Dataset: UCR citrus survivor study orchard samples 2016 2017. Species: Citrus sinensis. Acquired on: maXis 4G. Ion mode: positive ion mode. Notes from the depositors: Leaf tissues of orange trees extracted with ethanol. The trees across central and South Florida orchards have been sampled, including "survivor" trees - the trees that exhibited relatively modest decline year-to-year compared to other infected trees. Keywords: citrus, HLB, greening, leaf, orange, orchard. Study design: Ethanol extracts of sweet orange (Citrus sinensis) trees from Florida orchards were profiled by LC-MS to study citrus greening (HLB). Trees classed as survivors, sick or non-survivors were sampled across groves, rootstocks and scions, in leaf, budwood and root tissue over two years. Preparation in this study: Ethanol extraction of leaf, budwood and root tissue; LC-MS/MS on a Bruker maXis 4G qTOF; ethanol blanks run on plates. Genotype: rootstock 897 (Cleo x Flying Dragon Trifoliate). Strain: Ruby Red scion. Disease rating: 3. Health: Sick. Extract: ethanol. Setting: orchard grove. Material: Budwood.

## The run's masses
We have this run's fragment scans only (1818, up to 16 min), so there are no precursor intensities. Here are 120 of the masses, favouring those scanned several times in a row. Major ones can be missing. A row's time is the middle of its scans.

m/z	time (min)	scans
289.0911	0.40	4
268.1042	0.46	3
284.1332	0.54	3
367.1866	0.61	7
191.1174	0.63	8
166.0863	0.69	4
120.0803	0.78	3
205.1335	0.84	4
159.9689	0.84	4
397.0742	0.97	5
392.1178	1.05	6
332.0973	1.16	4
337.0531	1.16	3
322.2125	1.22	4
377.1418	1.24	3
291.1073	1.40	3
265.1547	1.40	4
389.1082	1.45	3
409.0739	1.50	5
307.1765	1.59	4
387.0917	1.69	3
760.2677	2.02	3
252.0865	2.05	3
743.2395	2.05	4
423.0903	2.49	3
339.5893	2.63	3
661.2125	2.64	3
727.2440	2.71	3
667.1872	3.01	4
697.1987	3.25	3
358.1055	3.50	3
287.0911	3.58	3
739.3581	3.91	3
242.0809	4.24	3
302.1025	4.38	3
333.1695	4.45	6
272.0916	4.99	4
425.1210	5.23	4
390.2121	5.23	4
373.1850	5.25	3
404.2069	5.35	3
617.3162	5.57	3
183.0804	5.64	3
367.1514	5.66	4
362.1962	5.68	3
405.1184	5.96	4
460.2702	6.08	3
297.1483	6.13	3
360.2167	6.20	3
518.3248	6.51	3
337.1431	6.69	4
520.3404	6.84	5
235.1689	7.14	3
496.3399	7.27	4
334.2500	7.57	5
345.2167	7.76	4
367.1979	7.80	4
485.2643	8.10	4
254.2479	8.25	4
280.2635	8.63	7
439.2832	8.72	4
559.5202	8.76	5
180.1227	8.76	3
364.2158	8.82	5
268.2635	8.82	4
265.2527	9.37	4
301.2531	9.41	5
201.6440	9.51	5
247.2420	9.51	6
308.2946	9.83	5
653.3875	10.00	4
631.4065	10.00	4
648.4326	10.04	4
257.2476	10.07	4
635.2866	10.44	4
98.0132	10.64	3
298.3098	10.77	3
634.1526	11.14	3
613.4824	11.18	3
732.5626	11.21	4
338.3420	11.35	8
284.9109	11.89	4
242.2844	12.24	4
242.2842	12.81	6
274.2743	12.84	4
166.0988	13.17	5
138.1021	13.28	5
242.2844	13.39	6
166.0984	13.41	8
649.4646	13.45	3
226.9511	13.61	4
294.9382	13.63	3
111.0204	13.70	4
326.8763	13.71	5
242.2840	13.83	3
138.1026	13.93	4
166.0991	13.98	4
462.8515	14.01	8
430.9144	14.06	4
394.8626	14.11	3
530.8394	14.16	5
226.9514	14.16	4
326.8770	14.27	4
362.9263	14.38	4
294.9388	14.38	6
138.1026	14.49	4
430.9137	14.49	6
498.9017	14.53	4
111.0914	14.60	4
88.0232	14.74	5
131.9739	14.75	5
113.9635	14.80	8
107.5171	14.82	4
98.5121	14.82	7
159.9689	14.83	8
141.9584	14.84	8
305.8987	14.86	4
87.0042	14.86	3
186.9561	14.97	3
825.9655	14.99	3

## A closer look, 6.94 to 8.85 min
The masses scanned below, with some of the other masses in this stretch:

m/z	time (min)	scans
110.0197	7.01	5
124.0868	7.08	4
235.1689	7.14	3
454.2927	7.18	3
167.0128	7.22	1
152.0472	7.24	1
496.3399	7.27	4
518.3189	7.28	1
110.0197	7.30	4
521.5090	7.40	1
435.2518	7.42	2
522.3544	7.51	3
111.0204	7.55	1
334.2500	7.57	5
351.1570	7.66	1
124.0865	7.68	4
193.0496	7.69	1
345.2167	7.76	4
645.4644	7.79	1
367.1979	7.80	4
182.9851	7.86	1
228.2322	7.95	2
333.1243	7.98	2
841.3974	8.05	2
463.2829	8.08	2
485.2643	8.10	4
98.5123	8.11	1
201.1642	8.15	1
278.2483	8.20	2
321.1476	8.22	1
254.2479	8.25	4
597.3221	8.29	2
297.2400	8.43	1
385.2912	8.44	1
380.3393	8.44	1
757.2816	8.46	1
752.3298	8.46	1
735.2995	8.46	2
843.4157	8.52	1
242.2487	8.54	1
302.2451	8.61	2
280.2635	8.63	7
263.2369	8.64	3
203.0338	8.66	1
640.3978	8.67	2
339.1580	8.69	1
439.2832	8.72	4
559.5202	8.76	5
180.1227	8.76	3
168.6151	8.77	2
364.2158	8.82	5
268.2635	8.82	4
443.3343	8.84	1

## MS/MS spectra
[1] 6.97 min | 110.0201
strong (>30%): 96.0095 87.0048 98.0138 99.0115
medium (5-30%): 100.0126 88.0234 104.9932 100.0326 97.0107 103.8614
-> Likely inorganic or metal-containing ion. This scan alone may not settle the call.

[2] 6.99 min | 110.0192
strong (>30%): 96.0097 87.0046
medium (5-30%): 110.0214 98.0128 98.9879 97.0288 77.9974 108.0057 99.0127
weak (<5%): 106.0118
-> Likely inorganic or metal-containing ion. This scan alone may not settle the call.

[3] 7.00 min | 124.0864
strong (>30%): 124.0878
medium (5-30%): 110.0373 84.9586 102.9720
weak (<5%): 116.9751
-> Tentative composition C6H10N3+. This scan alone may not settle the call.

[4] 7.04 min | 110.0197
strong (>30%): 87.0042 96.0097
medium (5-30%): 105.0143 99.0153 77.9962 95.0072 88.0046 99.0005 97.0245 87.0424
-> Likely inorganic or metal-containing ion. This scan alone may not settle the call.

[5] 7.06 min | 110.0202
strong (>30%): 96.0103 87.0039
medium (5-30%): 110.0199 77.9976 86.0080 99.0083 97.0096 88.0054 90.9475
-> Likely inorganic or metal-containing ion. This scan alone may not settle the call.

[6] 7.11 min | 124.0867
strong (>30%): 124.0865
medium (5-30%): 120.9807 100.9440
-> Tentative composition C6H10N3+. This scan alone may not settle the call.

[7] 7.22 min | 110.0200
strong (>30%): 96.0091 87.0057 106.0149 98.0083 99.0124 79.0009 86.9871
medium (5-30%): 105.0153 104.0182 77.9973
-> Likely inorganic or metal-containing ion. This scan alone may not settle the call.

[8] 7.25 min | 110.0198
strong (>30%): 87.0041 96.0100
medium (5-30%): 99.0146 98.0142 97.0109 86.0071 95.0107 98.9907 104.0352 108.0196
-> Likely inorganic or metal-containing ion. This scan alone may not settle the call.

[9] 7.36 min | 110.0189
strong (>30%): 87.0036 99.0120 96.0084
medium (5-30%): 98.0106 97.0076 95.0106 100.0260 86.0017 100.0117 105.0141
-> Likely inorganic or metal-containing ion.

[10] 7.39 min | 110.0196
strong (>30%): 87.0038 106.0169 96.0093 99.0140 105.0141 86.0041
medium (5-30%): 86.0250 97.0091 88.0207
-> Likely inorganic or metal-containing ion. This scan alone may not settle the call.

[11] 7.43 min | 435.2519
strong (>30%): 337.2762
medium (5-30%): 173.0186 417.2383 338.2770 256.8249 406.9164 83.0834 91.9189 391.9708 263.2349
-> Tentative composition C21H40O7P+. This scan alone may not settle the call.

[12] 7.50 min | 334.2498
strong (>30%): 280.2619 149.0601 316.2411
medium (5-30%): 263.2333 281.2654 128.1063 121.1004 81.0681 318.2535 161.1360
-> Low-mass fragments fit 121.1004 C9H13+.

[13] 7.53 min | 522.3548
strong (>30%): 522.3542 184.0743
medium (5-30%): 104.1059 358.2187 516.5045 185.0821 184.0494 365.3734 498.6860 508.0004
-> lysophosphatidylcholine; LPC 18:1; C26H52NO7P; [M+H]+.
Peaks:
  104.1059 C5H14NO+
  522.3542 C26H53NO7P+ precursor

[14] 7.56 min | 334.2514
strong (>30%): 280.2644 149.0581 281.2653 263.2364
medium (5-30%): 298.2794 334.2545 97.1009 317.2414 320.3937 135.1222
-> Low-mass fragments fit 97.1009 C7H13+.

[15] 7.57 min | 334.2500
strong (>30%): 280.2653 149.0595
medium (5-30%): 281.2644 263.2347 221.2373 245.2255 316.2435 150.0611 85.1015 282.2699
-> Low-mass fragments fit 85.1015 C6H13+.

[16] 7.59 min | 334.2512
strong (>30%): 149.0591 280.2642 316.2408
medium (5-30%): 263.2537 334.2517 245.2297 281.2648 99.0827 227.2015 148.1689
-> Losses from the precursor: H2O to 316.2408.

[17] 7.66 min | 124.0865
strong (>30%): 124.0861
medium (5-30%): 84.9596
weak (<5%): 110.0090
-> Tentative composition C6H10N3+. This scan alone may not settle the call.

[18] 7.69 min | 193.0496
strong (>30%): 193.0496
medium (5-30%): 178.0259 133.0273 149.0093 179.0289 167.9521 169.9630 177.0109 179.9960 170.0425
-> Ion C10H9O4+, likely [M+H]+ of C10H8O4; structure open.

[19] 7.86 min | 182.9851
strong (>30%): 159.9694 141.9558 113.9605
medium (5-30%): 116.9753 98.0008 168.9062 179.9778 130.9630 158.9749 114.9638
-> Likely inorganic or metal-containing ion.

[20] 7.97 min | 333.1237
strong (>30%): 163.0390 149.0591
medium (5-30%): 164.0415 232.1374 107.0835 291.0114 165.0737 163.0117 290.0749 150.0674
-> Candidate ion formulas, none certain: C18H22O4P+ 0.11.

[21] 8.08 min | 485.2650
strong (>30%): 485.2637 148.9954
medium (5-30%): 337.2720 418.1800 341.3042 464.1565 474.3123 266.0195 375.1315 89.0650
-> Tentative composition C23H43NaO7P+. This scan alone may not settle the call.

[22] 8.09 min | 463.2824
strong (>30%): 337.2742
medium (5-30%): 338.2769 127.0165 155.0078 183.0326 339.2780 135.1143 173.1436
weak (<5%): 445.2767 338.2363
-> Likely CCCCCC=CCC=CCCCCCCCC(=O)OCC(O)COP(=O)(O)OCC or a close isomer (C23H43O7P, [M+H]+). Likely class: Glycerophospholipids.
Peaks:
  337.2742 C21H37O3+ loss of C2H7O4P

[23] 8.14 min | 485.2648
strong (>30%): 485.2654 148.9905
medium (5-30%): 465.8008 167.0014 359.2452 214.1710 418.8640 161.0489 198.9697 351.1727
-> Appears at about the same time as scan 22, and the two masses fit one molecule, C23H43O7P, as [M+H]+ there and [M+Na]+ here. That would make the ion C23H43NaO7P+.

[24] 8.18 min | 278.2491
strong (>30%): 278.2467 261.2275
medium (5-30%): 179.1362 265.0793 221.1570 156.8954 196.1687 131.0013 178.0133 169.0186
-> Not annotated.

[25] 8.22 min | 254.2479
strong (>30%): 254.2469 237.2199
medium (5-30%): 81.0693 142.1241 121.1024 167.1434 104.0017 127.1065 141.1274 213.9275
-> Ion C16H32NO+, likely [M+H]+ of C16H31NO; structure open.

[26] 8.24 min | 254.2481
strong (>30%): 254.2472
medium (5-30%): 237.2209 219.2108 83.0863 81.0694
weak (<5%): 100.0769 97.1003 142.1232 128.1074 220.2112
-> Probably FA 16:1 amide, C16H31NO, as [M+H]+.
Peaks:
  81.0694 C6H9+ loss of C10H23NO
  83.0863 C6H11+ loss of C10H21NO
  97.1003 C7H13+ loss of C9H19NO
  128.1074 C7H14NO+ loss of C9H18
  142.1232 C8H16NO+ loss of C8H16
  219.2108 C16H27+ loss of H2O + NH3
  237.2209 C16H29O+ loss of NH3
  254.2472 C16H32NO+ precursor

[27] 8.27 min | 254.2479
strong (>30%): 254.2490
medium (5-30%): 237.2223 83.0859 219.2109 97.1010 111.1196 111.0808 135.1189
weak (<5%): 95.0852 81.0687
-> Losses from the precursor: NH3 to 237.2223, H2O + NH3 to 219.2109. Low-mass fragments fit 111.0808 C7H11O+, 97.1010 C7H13+, 95.0852 C7H11+, 83.0859 C6H11+.

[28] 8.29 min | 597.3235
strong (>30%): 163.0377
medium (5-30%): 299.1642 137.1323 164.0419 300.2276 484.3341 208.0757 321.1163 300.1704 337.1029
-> Low-mass fragments fit 137.1323 C10H17+.

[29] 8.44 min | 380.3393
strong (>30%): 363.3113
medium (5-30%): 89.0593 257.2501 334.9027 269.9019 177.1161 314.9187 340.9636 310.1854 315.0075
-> Losses from the precursor: NH3 to 363.3113. Low-mass fragments fit 89.0593 C4H9O2+. Possible markers: 89.0593 (polyethylene glycol unit).

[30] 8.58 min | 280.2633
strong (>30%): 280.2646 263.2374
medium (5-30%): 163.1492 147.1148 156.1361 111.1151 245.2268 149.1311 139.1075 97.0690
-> Tentatively the lipid FA 18:2 amide (C18H33NO, [M+H]+).

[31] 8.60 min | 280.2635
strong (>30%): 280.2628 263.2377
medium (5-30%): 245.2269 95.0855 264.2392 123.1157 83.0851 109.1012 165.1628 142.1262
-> Composition C18H34NO+; not identified further.

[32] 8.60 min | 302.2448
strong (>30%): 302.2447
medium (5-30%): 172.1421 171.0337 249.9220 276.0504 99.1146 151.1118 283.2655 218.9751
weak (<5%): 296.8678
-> Appears at about the same time as scan 30, and the two masses fit one molecule, C18H33NO, as [M+H]+ there and [M+Na]+ here. That would make the ion C18H33NNaO+.

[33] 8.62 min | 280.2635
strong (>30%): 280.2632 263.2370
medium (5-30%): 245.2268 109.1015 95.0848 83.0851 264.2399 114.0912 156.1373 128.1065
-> Tentatively the lipid FA 18:2 amide (C18H33NO, [M+H]+).
Peaks:
  83.0851 C6H11+ loss of C12H23NO
  95.0848 C7H11+ loss of C11H23NO
  109.1015 C8H13+ loss of C10H21NO
  114.0912 C6H12NO+ loss of C12H22
  128.1065 C7H14NO+ loss of C11H20
  156.1373 C9H18NO+ loss of C9H16
  245.2268 C18H29+ loss of H2O + NH3
  263.2370 C18H31O+ loss of NH3
  280.2632 C18H34NO+ precursor

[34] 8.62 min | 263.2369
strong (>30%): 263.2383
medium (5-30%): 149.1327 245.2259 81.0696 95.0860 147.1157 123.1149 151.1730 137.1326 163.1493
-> Elutes with scan 30, and the two masses fit one molecule, C18H33NO, as [M+H]+ there and [M+H-NH3]+ here. Going by this scan only: Losses from the precursor: H2O to 245.2259. Candidate ion formulas, none certain: C18H31O+ 0.87. If C18H31O+: assigned product ions: 245.2259 C18H29+, 149.1327 C11H17+, 147.1157 C11H15+, 137.1326 C10H17+, 95.0860 C7H11+, 81.0696 C6H9+.

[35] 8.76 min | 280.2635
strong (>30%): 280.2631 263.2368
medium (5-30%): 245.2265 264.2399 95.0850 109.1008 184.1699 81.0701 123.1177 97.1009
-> Probably FA 18:2 amide, C18H33NO, as [M+H]+.
Peaks:
  81.0701 C6H9+ loss of C12H25NO
  95.0850 C7H11+ loss of C11H23NO
  97.1009 C7H13+ loss of C11H21NO
  109.1008 C8H13+ loss of C10H21NO
  184.1699 C11H22NO+ loss of C7H12
  245.2265 C18H29+ loss of H2O + NH3
  263.2368 C18H31O+ loss of NH3
  280.2631 C18H34NO+ precursor

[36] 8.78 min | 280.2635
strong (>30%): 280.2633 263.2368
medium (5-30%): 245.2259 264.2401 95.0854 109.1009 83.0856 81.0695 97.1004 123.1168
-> Probably FA 18:2 amide, C18H33NO, as [M+H]+.
Peaks:
  81.0695 C6H9+ loss of C12H25NO
  83.0856 C6H11+ loss of C12H23NO
  95.0854 C7H11+ loss of C11H23NO
  97.1004 C7H13+ loss of C11H21NO
  109.1009 C8H13+ loss of C10H21NO
  123.1168 C9H15+ loss of C9H19NO
  245.2259 C18H29+ loss of H2O + NH3
  263.2368 C18H31O+ loss of NH3
  280.2633 C18H34NO+ precursor

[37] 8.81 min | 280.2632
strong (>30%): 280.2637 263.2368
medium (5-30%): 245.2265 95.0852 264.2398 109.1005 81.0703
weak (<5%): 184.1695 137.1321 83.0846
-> Composition C18H34NO+; not identified further.
Peaks:
  81.0703 C6H9+ loss of C12H25NO
  83.0846 C6H11+ loss of C12H23NO
  95.0852 C7H11+ loss of C11H23NO
  109.1005 C8H13+ loss of C10H21NO
  137.1321 C10H17+ loss of C8H17NO
  184.1695 C11H22NO+ loss of C7H12
  245.2265 C18H29+ loss of H2O + NH3
  263.2368 C18H31O+ loss of NH3
  280.2637 C18H34NO+ precursor

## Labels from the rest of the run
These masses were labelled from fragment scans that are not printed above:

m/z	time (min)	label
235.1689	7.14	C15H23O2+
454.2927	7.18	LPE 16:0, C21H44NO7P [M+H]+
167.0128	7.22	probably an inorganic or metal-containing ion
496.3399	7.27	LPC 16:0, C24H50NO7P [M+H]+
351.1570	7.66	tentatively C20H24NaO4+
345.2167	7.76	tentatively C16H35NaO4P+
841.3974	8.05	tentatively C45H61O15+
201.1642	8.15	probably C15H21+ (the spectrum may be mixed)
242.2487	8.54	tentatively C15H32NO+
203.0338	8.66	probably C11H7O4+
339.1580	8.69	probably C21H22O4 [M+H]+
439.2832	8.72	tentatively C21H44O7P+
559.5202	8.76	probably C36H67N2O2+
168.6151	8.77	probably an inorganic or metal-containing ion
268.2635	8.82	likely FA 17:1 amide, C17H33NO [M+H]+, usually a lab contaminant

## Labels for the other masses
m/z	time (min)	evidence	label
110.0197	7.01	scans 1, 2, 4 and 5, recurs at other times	probably an inorganic or metal-containing ion (perhaps background, or a peak's tail)
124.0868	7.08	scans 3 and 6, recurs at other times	tentatively C6H10N3+ (perhaps background, or a peak's tail)
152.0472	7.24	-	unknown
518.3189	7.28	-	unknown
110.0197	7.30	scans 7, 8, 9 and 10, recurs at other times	probably an inorganic or metal-containing ion (perhaps background, or a peak's tail)
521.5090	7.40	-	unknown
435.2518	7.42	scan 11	tentatively C21H40O7P+
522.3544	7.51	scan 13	LPC 18:1, C26H52NO7P [M+H]+
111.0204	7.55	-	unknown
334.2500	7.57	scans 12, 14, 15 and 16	unknown
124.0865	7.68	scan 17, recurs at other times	tentatively C6H10N3+ (perhaps background, or a peak's tail)
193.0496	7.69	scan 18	probably C10H8O4 [M+H]+
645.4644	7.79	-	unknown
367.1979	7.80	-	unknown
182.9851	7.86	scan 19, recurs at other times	probably an inorganic or metal-containing ion (perhaps background, or a peak's tail)
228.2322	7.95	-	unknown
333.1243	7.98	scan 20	unknown
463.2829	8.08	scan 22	likely CCCCCC=CCC=CCCCCCCCC(=O)OCC(O)COP(=O)(O)OCC or an isomer, C23H43O7P [M+H]+
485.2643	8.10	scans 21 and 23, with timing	probably [M+Na]+ of the molecule that gives 463.2829 (likely CCCCCC=CCC=CCCCCCCCC(=O)OCC(O)COP(=O)(O)OCC or an isomer)
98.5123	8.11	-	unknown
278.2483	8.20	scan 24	unknown
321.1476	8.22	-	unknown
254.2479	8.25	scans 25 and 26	likely FA 16:1 amide, C16H31NO [M+H]+
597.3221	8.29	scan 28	unknown
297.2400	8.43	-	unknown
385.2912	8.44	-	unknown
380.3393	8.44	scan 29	unknown
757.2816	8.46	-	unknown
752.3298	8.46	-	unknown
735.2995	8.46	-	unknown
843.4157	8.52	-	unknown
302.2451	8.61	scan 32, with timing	probably [M+Na]+ of the molecule that gives 280.2635 (likely FA 18:2 amide)
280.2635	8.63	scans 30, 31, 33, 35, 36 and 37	likely FA 18:2 amide, C18H33NO [M+H]+
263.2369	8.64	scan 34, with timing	probably [M+H-NH3]+ of the molecule that gives 280.2635 (likely FA 18:2 amide)
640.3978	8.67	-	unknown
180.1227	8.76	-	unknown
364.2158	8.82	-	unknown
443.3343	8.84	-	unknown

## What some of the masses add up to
- At 8.08 min, 2 masses probably come from one molecule, likely CCCCCC=CCC=CCCCCCCCC(=O)OCC(O)COP(=O)(O)OCC or an isomer (C23H43O7P): 463.2829 [M+H]+ and 485.2643 [M+Na]+.
- At 8.63 min, 3 masses probably come from one molecule, likely FA 18:2 amide (C18H33NO): 280.2635 [M+H]+, 302.2451 [M+Na]+ and 263.2369 [M+H-NH3]+.